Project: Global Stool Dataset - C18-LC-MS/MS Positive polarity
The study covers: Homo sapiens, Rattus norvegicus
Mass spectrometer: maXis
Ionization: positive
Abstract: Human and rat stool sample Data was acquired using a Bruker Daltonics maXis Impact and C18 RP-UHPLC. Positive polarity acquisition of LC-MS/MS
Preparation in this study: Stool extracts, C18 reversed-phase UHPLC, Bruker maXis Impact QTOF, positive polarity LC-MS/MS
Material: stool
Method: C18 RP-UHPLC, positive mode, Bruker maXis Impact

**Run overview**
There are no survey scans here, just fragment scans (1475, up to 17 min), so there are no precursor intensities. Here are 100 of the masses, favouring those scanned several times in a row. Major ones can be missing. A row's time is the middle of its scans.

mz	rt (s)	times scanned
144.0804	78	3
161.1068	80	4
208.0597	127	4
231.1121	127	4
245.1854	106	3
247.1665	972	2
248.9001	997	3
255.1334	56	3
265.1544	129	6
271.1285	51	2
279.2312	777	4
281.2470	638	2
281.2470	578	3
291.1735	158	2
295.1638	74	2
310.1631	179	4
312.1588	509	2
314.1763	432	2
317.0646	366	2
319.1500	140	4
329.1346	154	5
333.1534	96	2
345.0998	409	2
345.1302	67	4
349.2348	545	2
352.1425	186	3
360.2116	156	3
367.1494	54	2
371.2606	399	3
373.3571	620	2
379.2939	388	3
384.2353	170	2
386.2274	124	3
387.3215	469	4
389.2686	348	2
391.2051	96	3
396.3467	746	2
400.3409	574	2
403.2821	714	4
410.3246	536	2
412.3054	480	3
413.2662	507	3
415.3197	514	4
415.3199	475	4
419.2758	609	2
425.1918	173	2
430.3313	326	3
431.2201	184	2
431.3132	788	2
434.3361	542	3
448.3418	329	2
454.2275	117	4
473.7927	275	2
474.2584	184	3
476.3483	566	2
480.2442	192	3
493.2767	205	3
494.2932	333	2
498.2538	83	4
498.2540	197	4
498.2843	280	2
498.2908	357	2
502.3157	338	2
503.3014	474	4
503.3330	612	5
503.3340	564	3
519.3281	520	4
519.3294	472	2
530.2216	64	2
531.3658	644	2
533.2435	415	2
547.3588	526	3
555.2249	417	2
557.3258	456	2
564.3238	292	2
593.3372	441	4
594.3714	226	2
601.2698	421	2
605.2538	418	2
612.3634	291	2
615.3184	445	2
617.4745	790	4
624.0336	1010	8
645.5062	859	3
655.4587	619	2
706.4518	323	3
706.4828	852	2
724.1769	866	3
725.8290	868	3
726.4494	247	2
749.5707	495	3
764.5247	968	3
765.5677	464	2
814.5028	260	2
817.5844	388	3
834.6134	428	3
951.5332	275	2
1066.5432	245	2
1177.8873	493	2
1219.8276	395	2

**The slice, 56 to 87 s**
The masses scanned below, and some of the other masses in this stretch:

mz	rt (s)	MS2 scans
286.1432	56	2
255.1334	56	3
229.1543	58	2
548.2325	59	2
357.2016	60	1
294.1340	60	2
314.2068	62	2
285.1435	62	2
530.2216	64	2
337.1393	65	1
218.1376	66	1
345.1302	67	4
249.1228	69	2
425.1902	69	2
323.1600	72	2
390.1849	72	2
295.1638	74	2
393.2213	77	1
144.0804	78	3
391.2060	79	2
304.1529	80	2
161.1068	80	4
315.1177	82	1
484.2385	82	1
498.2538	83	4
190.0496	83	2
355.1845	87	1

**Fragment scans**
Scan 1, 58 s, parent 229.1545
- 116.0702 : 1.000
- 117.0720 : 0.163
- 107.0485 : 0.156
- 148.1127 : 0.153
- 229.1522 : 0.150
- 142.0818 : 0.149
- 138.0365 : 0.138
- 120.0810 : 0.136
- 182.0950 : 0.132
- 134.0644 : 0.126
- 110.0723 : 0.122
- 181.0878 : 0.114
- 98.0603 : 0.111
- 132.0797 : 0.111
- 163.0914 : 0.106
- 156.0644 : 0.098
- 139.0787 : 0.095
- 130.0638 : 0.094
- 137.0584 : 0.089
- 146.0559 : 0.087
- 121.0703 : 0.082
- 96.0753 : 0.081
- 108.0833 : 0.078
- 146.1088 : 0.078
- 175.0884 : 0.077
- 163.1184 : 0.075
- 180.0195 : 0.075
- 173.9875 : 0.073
C11H21N2O3+; most likely C11H20N2O3 as [M+H]+. No structure assigned. This scan alone may not settle the call.
Fragment ions: 229.1522 = C11H21N2O3+ (precursor); 156.0644 = C7H10NO3+; 148.1127 = C10H14N+; 137.0584 = C8H9O2+; 132.0797 = C9H10N+; 130.0638 = C9H8N+; 120.0810 = C8H10N+; 116.0702 = C5H10NO2+; 107.0485 = C7H7O+; 98.0603 = C5H8NO+

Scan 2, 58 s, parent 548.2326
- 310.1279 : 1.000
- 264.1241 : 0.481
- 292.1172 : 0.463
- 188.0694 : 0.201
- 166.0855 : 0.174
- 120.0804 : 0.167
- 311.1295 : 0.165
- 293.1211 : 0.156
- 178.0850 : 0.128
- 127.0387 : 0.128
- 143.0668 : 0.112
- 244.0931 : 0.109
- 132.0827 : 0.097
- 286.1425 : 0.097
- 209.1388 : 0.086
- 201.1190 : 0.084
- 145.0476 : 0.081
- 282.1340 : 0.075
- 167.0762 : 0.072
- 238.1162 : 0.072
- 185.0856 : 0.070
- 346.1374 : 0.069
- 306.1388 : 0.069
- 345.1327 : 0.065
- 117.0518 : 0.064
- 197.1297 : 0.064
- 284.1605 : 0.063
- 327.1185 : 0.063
Tentative composition C24H38NO13+.
Fragment ions: 346.1374 = C11H24NO11+; 310.1279 = C15H20NO6+; 292.1172 = C15H18NO5+; 286.1425 = C17H20NO3+; 282.1340 = C14H20NO5+; 264.1241 = C14H18NO4+; 209.1388 = C9H21O5+; 188.0694 = C11H10NO2+; 178.0850 = C10H12NO2+; 166.0855 = C9H12NO2+; 145.0476 = C6H9O4+; 127.0387 = C6H7O3+; 120.0804 = C8H10N+

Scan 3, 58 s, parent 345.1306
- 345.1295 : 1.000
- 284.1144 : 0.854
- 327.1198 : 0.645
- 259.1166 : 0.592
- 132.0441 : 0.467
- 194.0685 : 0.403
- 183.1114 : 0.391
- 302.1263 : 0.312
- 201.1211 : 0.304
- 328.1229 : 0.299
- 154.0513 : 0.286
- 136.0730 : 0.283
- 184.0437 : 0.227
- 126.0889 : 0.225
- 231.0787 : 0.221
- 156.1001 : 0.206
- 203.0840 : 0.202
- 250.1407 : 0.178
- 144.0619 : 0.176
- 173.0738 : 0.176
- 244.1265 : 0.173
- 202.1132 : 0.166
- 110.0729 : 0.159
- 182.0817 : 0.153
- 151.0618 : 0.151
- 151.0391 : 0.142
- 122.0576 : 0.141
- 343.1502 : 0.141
Neutral losses: H2O to 327.1198, HNCO to 302.1263.

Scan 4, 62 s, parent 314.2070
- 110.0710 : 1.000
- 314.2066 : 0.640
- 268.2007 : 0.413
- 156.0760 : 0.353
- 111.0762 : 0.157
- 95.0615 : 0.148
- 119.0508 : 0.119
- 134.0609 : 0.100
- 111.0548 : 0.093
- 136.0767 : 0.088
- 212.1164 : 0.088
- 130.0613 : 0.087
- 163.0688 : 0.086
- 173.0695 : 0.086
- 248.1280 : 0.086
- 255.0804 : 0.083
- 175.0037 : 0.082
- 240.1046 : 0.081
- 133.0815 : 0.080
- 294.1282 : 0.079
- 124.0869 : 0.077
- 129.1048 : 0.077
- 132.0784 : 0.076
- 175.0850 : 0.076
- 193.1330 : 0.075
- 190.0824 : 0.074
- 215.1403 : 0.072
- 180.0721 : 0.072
Tentative composition C15H28N3O4+. This scan alone may not settle the call.
Fragment ions: 314.2066 = C15H28N3O4+ (precursor); 268.2007 = C14H26N3O2+; 215.1403 = C10H19N2O3+; 212.1164 = C13H14N3+; 193.1330 = C11H17N2O+; 190.0824 = C6H12N3O4+; 156.0760 = C6H10N3O2+; 136.0767 = C8H10NO+; 134.0609 = C8H8NO+; 130.0613 = C4H8N3O2+; 124.0869 = C6H10N3+; 119.0508 = C8H7O+; 111.0548 = C5H7N2O+; 110.0710 = C5H8N3+; 95.0615 = C5H7N2+

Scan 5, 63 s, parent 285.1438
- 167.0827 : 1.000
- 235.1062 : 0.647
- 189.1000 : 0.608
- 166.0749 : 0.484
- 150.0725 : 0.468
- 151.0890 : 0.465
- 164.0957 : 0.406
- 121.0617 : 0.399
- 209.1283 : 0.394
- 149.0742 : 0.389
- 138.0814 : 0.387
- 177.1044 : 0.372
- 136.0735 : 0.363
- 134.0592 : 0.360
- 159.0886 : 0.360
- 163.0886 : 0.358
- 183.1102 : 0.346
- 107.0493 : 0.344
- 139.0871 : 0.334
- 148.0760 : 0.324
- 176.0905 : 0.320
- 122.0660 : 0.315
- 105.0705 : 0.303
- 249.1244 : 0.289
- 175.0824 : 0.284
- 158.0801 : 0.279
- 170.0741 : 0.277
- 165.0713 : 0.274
Neutral losses: 2 H2O to 249.1244, C6H10O4 to 139.0871.

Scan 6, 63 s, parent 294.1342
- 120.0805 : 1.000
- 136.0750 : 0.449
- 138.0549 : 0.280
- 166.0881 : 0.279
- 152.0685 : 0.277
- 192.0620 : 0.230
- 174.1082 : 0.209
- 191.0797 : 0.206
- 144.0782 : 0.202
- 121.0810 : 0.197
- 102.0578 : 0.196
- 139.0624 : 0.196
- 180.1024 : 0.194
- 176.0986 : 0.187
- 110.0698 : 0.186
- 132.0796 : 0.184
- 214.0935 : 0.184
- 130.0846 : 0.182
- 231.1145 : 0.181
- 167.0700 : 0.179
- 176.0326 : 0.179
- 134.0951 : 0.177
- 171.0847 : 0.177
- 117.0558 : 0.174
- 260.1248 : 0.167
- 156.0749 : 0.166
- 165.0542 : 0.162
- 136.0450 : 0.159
Tentative composition C15H20NO5+.
Fragment ions: 180.1024 = C10H14NO2+; 176.0326 = C9H6NO3+; 167.0700 = C9H11O3+; 165.0542 = C9H9O3+; 138.0549 = C7H8NO2+; 136.0750 = C8H10NO+; 134.0951 = C9H12N+; 132.0796 = C9H10N+; 130.0846 = C6H12NO2+; 120.0805 = C8H10N+; 117.0558 = C5H9O3+

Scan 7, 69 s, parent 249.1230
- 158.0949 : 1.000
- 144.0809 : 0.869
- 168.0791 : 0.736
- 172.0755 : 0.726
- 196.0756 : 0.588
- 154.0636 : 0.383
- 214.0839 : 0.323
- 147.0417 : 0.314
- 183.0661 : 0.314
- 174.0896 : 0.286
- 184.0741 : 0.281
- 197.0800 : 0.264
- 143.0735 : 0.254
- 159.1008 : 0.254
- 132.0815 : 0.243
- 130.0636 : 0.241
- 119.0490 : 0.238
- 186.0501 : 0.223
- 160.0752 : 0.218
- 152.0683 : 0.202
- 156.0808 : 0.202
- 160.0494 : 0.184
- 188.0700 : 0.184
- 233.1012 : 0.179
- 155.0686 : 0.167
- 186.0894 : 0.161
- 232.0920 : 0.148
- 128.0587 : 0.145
C13H17N2O3+; most likely C13H16N2O3 as [M+H]+. No structure assigned.
Fragment ions: 214.0839 = C13H12NO2+; 196.0756 = C13H10NO+; 188.0700 = C11H10NO2+; 186.0894 = C12H12NO+; 174.0896 = C11H12NO+; 172.0755 = C11H10NO+; 168.0791 = C12H10N+; 160.0752 = C10H10NO+; 158.0949 = C11H12N+; 156.0808 = C11H10N+; 154.0636 = C11H8N+; 144.0809 = C10H10N+; 132.0815 = C9H10N+; 130.0636 = C9H8N+; 119.0490 = C8H7O+
Ranked candidates for C13H16N2O3 [M+H]+: 2-amino-3-[2-(2-hydroxyethyl)-1H-indol-3-yl]propanoic acid, NC(Cc1c(CCO)[nH]c2ccccc12)C(=O)O (0.26); NC(CC12COCC1Nc1ccccc12)C(=O)O (0.06); NC(CC12CCOC1Nc1ccccc12)C(=O)O (0.04); NC(CC12OCCC1Nc1ccccc12)C(=O)O (0.04); none of these (0.60)

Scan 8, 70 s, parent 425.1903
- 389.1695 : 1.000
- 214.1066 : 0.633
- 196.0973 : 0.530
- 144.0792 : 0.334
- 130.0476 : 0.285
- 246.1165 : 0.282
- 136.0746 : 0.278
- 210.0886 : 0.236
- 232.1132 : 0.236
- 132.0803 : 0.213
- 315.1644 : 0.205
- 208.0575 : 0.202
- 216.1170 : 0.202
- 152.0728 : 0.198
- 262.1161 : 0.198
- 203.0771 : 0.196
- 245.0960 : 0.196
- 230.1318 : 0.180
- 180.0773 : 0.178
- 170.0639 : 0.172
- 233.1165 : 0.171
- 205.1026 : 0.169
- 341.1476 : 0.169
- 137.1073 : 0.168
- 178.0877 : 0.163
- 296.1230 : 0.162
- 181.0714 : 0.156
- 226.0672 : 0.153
C20H29N2O8+; most likely C20H28N2O8 as [M+H]+. No structure assigned. Likely class: Carboxylic acids and derivatives. This scan alone may not settle the call.
Fragment ions: 389.1695 = C20H25N2O6+; 341.1476 = C19H21N2O4+; 233.1165 = C14H17O3+; 232.1132 = C17H14N+; 214.1066 = C10H16NO4+; 205.1026 = C16H13+; 196.0973 = C10H14NO3+; 181.0714 = C6H13O6+; 178.0877 = C10H12NO2+; 170.0639 = C4H12NO6+; 144.0792 = C10H10N+; 137.1073 = C8H13N2+; 136.0746 = C8H10NO+; 132.0803 = C9H10N+
Ranked candidates for C20H28N2O8 [M+H]+: O=C(O)C(Cc1ccccc1)NC(=O)C1CCCN1CC(=O)C(O)C(O)C(O)CO (in silico) (0.14); O=C(O)C(Cc1ccccc1)NC(=O)C1CCCN1CC1(O)OC(CO)C(O)C1O (in silico) (0.05); none of these (0.81)

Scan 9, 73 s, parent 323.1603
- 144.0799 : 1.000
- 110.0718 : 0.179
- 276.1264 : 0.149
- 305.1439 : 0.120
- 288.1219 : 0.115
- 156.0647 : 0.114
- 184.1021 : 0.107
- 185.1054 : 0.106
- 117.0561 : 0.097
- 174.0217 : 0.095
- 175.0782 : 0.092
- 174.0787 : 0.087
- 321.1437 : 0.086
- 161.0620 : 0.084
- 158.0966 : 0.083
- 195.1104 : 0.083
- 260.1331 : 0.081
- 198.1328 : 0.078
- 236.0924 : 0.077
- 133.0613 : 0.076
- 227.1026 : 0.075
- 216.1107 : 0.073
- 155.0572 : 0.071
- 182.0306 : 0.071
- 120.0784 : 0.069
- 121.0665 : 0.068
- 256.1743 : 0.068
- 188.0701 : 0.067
Tentative composition C16H23N2O5+. This scan alone may not settle the call.
Fragment ions: 288.1219 = C16H18NO4+; 236.0924 = C12H14NO4+; 227.1026 = C10H15N2O4+; 188.0701 = C11H10NO2+; 185.1054 = C12H13N2+; 158.0966 = C11H12N+; 156.0647 = C7H10NO3+; 144.0799 = C10H10N+; 133.0613 = C4H9N2O3+; 117.0561 = C5H9O3+

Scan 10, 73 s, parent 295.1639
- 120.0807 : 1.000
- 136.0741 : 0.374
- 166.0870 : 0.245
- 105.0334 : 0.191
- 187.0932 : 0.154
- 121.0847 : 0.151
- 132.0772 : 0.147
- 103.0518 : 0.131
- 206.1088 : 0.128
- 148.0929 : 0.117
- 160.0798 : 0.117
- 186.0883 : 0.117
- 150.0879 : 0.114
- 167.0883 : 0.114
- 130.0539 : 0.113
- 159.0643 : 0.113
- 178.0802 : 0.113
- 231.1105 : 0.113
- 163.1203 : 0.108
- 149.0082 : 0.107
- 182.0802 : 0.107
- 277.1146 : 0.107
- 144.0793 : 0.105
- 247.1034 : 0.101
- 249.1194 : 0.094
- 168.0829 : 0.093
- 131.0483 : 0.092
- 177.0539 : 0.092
Tentative composition C15H23N2O4+. This scan alone may not settle the call.
Fragment ions: 231.1105 = C13H15N2O2+; 182.0802 = C9H12NO3+; 177.0539 = C10H9O3+; 166.0870 = C9H12NO2+; 159.0643 = C7H11O4+; 144.0793 = C10H10N+; 136.0741 = C8H10NO+; 131.0483 = C9H7O+; 120.0807 = C8H10N+; 105.0334 = C7H5O+; 103.0518 = C3H7N2O2+

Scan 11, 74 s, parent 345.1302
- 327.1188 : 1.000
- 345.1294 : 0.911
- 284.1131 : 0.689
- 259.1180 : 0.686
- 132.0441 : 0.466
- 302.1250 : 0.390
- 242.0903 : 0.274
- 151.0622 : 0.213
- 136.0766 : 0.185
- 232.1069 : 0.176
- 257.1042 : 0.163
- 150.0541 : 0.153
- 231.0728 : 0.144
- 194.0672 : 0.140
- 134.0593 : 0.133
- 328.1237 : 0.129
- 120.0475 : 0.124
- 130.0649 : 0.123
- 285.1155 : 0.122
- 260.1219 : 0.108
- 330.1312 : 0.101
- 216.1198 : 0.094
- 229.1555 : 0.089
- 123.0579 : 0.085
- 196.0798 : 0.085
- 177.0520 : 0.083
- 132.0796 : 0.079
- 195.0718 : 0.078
Tentative formulas, best first: C14H21N2O8+ 0.80. Top candidate: [M+H]+ of C14H20N2O8. Assuming C14H21N2O8+: assigned ions: 327.1188 C14H19N2O7+, 302.1250 C13H20NO7+, 284.1131 C13H18NO6+, 259.1180 C12H19O6+, 257.1042 C12H17O6+, 229.1555 C11H21N2O3+, 196.0798 C6H14NO6+, 194.0672 C6H12NO6+, 177.0520 C5H9N2O5+, 150.0541 C8H8NO2+, 136.0766 C8H10NO+, 134.0593 C8H8NO+, 132.0796 C9H10N+, 132.0441 C8H6NO+, 130.0649 C9H8N+. Neutral losses: H2O to 327.1188, HNCO to 302.1250.

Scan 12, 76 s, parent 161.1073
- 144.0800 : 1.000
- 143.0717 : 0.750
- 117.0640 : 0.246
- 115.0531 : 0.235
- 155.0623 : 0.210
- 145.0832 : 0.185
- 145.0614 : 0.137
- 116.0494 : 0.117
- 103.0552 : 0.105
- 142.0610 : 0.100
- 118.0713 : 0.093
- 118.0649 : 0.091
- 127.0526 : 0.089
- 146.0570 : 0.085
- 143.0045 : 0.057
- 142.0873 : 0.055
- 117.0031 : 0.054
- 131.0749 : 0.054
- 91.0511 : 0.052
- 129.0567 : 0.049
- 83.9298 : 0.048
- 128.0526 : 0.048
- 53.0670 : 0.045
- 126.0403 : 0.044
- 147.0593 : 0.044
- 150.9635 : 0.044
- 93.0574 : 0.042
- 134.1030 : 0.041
[M+H]+ of C10H12N2, probably Tryptamine, NCCc1c[nH]c2ccccc12. Likely class: Indoles and derivatives.
Fragment ions: 144.0800 = C10H10N+; 116.0494 = C8H6N+; 115.0531 = C9H7+; 103.0552 = C8H7+
Ranked candidates for C10H12N2 [M+H]+: Tryptamine, NCCc1c[nH]c2ccccc12 (0.80); none of these (0.20)

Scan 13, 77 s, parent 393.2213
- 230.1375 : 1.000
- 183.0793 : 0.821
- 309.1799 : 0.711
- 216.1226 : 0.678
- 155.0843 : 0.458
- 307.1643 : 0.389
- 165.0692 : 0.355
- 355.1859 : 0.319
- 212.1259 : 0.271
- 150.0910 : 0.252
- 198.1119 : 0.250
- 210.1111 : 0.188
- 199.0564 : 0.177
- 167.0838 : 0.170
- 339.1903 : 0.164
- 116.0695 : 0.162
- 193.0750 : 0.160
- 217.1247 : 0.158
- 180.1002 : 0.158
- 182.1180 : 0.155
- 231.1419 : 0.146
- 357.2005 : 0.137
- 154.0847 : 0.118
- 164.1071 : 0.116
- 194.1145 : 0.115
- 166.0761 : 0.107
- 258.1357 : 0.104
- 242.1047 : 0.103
C17H33N2O8+; most likely C17H32N2O8 as [M+H]+. No structure assigned. Likely class: Carboxylic acids and derivatives.
Fragment ions: 357.2005 = C17H29N2O6+; 339.1903 = C17H27N2O5+; 309.1799 = C16H25N2O4+; 307.1643 = C16H23N2O4+; 230.1375 = C11H20NO4+; 216.1226 = C10H18NO4+; 212.1259 = C11H18NO3+; 210.1111 = C11H16NO3+; 199.0564 = C4H11N2O7+; 198.1119 = C10H16NO3+; 193.0750 = C13H9N2+; 183.0793 = C13H11O+; 182.1180 = C10H16NO2+; 180.1002 = C10H14NO2+; 167.0838 = C13H11+; 165.0692 = C13H9+; 164.1071 = C10H14NO+; 155.0843 = C12H11+; 154.0847 = C8H12NO2+; 150.0910 = C9H12NO+; 116.0695 = C5H10NO2+

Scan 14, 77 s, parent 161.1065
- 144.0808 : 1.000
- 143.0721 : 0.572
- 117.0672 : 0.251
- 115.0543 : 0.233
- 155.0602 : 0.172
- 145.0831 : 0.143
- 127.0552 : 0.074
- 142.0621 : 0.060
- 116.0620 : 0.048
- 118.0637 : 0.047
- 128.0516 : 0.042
[M+H]+ of C10H12N2, probably Tryptamine, NCCc1c[nH]c2ccccc12. Likely class: Indoles and derivatives. This scan alone may not settle the call.
Fragment ions: 144.0808 = C10H10N+; 118.0637 = C8H8N+; 115.0543 = C9H7+
Ranked candidates for C10H12N2 [M+H]+: Tryptamine, NCCc1c[nH]c2ccccc12 (0.78); none of these (0.22)

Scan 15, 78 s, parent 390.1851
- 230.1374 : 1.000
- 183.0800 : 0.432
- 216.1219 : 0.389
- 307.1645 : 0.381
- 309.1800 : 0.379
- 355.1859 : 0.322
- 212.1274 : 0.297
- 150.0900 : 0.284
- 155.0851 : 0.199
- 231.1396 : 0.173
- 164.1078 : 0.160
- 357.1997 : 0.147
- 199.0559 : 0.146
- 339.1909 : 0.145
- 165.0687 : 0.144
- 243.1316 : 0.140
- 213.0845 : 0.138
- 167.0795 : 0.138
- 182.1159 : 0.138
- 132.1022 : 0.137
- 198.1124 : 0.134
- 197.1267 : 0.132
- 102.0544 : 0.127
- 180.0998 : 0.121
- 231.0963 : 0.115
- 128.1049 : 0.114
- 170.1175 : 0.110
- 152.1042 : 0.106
By mass alone: 102.0544 C4H8NO2+.

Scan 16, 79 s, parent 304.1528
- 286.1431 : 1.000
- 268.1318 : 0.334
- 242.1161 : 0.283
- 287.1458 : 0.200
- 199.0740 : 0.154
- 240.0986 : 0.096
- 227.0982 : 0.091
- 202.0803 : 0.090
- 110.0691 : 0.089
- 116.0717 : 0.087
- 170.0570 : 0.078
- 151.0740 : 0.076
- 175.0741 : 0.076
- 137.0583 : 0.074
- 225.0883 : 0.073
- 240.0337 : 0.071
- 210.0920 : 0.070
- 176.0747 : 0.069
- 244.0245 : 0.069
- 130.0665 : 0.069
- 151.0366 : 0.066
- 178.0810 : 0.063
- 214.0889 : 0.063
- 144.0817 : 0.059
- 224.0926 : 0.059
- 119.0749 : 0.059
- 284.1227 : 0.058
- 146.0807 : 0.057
Tentative composition C17H22NO4+.
Fragment ions: 286.1431 = C17H20NO3+; 268.1318 = C17H18NO2+; 242.1161 = C15H16NO2+; 225.0883 = C15H13O2+; 224.0926 = C11H14NO4+; 210.0920 = C14H12NO+; 199.0740 = C13H11O2+; 175.0741 = C11H11O2+; 151.0740 = C9H11O2+; 146.0807 = C6H12NO3+; 144.0817 = C10H10N+; 137.0583 = C8H9O2+; 130.0665 = C9H8N+; 116.0717 = C5H10NO2+
Ranked candidates for C17H21NO4 [M+H]+: Hydromorphinol, CN1CCC23c4c5ccc(O)c4OC2C(O)CCC3(O)C1C5 (0.47); nor-6-Oxycodol, COc1ccc2c3c1OC1C(O)CCC4(O)C(C2)NCCC314 (0.04); none of these (0.49)

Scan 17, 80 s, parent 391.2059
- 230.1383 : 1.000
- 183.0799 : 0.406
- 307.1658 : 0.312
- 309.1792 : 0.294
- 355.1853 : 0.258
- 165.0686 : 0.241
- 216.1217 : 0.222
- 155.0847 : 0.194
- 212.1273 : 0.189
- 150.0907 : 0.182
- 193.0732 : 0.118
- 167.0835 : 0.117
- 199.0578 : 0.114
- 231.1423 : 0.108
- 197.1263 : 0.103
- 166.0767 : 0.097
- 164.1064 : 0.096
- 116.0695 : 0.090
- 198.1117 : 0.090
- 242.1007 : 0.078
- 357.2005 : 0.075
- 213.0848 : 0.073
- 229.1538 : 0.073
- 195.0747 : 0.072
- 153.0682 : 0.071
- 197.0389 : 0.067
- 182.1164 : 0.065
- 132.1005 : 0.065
C17H31N2O8+; most likely C17H30N2O8 as [M+H]+. No structure assigned. Likely class: Carboxylic acids and derivatives.
Fragment ions: 355.1853 = C17H27N2O6+; 309.1792 = C16H25N2O4+; 307.1658 = C16H23N2O4+; 242.1007 = C11H16NO5+; 230.1383 = C11H20NO4+; 229.1538 = C11H21N2O3+; 216.1217 = C10H18NO4+; 213.0848 = C9H13N2O4+; 212.1273 = C11H18NO3+; 198.1117 = C10H16NO3+; 197.1263 = C10H17N2O2+; 195.0747 = C9H11N2O3+; 183.0799 = C13H11O+; 182.1164 = C10H16NO2+; 167.0835 = C13H11+; 165.0686 = C13H9+; 164.1064 = C10H14NO+; 155.0847 = C12H11+; 153.0682 = C12H9+; 150.0907 = C9H12NO+; 132.1005 = C6H14NO2+; 116.0695 = C5H10NO2+
Ranked candidates for C17H30N2O8 [M+H]+: CC(C)CC(NCC(=O)C(O)C(O)C(O)CO)C(=O)N1CCCC1C(=O)O (in silico) (0.12); CCC(C)C(NCC(=O)C(O)C(O)C(O)CO)C(=O)N1CCCC1C(=O)O (in silico) (0.04); none of these (0.84)

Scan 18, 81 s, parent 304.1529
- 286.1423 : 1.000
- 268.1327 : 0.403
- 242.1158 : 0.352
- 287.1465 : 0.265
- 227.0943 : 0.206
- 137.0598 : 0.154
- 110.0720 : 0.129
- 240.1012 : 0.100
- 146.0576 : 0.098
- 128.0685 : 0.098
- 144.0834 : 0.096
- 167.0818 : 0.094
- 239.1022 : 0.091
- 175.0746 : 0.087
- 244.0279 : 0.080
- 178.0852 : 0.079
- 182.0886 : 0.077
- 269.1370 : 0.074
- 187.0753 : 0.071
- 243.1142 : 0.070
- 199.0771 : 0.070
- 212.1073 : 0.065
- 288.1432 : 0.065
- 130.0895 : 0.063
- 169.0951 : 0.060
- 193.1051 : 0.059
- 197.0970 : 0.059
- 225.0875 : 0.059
C17H22NO4+; most likely C17H21NO4 as [M+H]+. No structure assigned.
Fragment ions: 286.1423 = C17H20NO3+; 268.1327 = C17H18NO2+; 242.1158 = C15H16NO2+; 240.1012 = C15H14NO2+; 212.1073 = C14H14NO+; 199.0771 = C13H11O2+; 197.0970 = C14H13O+; 187.0753 = C12H11O2+; 178.0852 = C10H12NO2+; 175.0746 = C11H11O2+; 137.0598 = C8H9O2+
Ranked candidates for C17H21NO4 [M+H]+: Hydromorphinol, CN1CCC23c4c5ccc(O)c4OC2C(O)CCC3(O)C1C5 (0.47); nor-6-Oxycodol, COc1ccc2c3c1OC1C(O)CCC4(O)C(C2)NCCC314 (0.13); CN1CCC23COc4c(O)ccc(c42)CC1C3(O)CCC=O (0.05); none of these (0.35)

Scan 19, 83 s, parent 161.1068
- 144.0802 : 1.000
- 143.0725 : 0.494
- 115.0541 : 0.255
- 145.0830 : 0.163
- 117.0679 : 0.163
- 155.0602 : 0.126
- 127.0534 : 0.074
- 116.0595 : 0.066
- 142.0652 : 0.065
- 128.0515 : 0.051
[M+H]+ of C10H12N2, probably Tryptamine, NCCc1c[nH]c2ccccc12. Likely class: Indoles and derivatives. This scan alone may not settle the call.
Fragment ions: 144.0802 = C10H10N+; 117.0679 = C9H9+; 115.0541 = C9H7+
Ranked candidates for C10H12N2 [M+H]+: Tryptamine, NCCc1c[nH]c2ccccc12 (0.74); none of these (0.26)

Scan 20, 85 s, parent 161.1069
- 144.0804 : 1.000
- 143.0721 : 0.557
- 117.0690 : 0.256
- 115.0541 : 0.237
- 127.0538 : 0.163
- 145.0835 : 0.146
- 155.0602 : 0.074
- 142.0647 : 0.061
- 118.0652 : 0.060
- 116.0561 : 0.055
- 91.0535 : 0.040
[M+H]+ of C10H12N2, probably Tryptamine, NCCc1c[nH]c2ccccc12. Likely class: Indoles and derivatives. This scan alone may not settle the call.
Fragment ions: 144.0804 = C10H10N+; 118.0652 = C8H8N+; 117.0690 = C9H9+; 115.0541 = C9H7+; 91.0535 = C7H7+
Ranked candidates for C10H12N2 [M+H]+: Tryptamine, NCCc1c[nH]c2ccccc12 (0.76); none of these (0.24)

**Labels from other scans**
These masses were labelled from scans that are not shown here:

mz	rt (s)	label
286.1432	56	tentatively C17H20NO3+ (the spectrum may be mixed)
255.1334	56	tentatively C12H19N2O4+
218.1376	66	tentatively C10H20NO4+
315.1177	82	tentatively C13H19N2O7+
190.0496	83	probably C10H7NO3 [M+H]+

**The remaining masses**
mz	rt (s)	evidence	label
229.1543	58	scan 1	probably C11H20N2O3 [M+H]+
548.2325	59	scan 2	tentatively C24H38NO13+
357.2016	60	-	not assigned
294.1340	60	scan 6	tentatively C15H20NO5+
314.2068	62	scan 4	tentatively C15H28N3O4+
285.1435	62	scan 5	not assigned
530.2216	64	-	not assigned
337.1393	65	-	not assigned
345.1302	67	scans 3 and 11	not assigned
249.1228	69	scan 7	probably C13H16N2O3 [M+H]+
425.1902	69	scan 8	probably C20H28N2O8 [M+H]+
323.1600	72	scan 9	tentatively C16H23N2O5+
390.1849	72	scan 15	not assigned
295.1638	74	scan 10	tentatively C15H23N2O4+
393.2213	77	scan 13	probably C17H32N2O8 [M+H]+
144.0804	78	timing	probably [M+H-NH3]+ of the molecule that gives 161.1068 (likely Tryptamine)
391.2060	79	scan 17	probably C17H30N2O8 [M+H]+
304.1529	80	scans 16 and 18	probably C17H21NO4 [M+H]+
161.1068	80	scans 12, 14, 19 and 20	likely Tryptamine, C10H12N2 [M+H]+
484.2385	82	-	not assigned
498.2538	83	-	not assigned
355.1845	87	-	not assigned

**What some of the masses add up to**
- At 80 s, 2 masses probably come from one molecule, likely Tryptamine (C10H12N2): 161.1068 [M+H]+ and 144.0804 [M+H-NH3]+.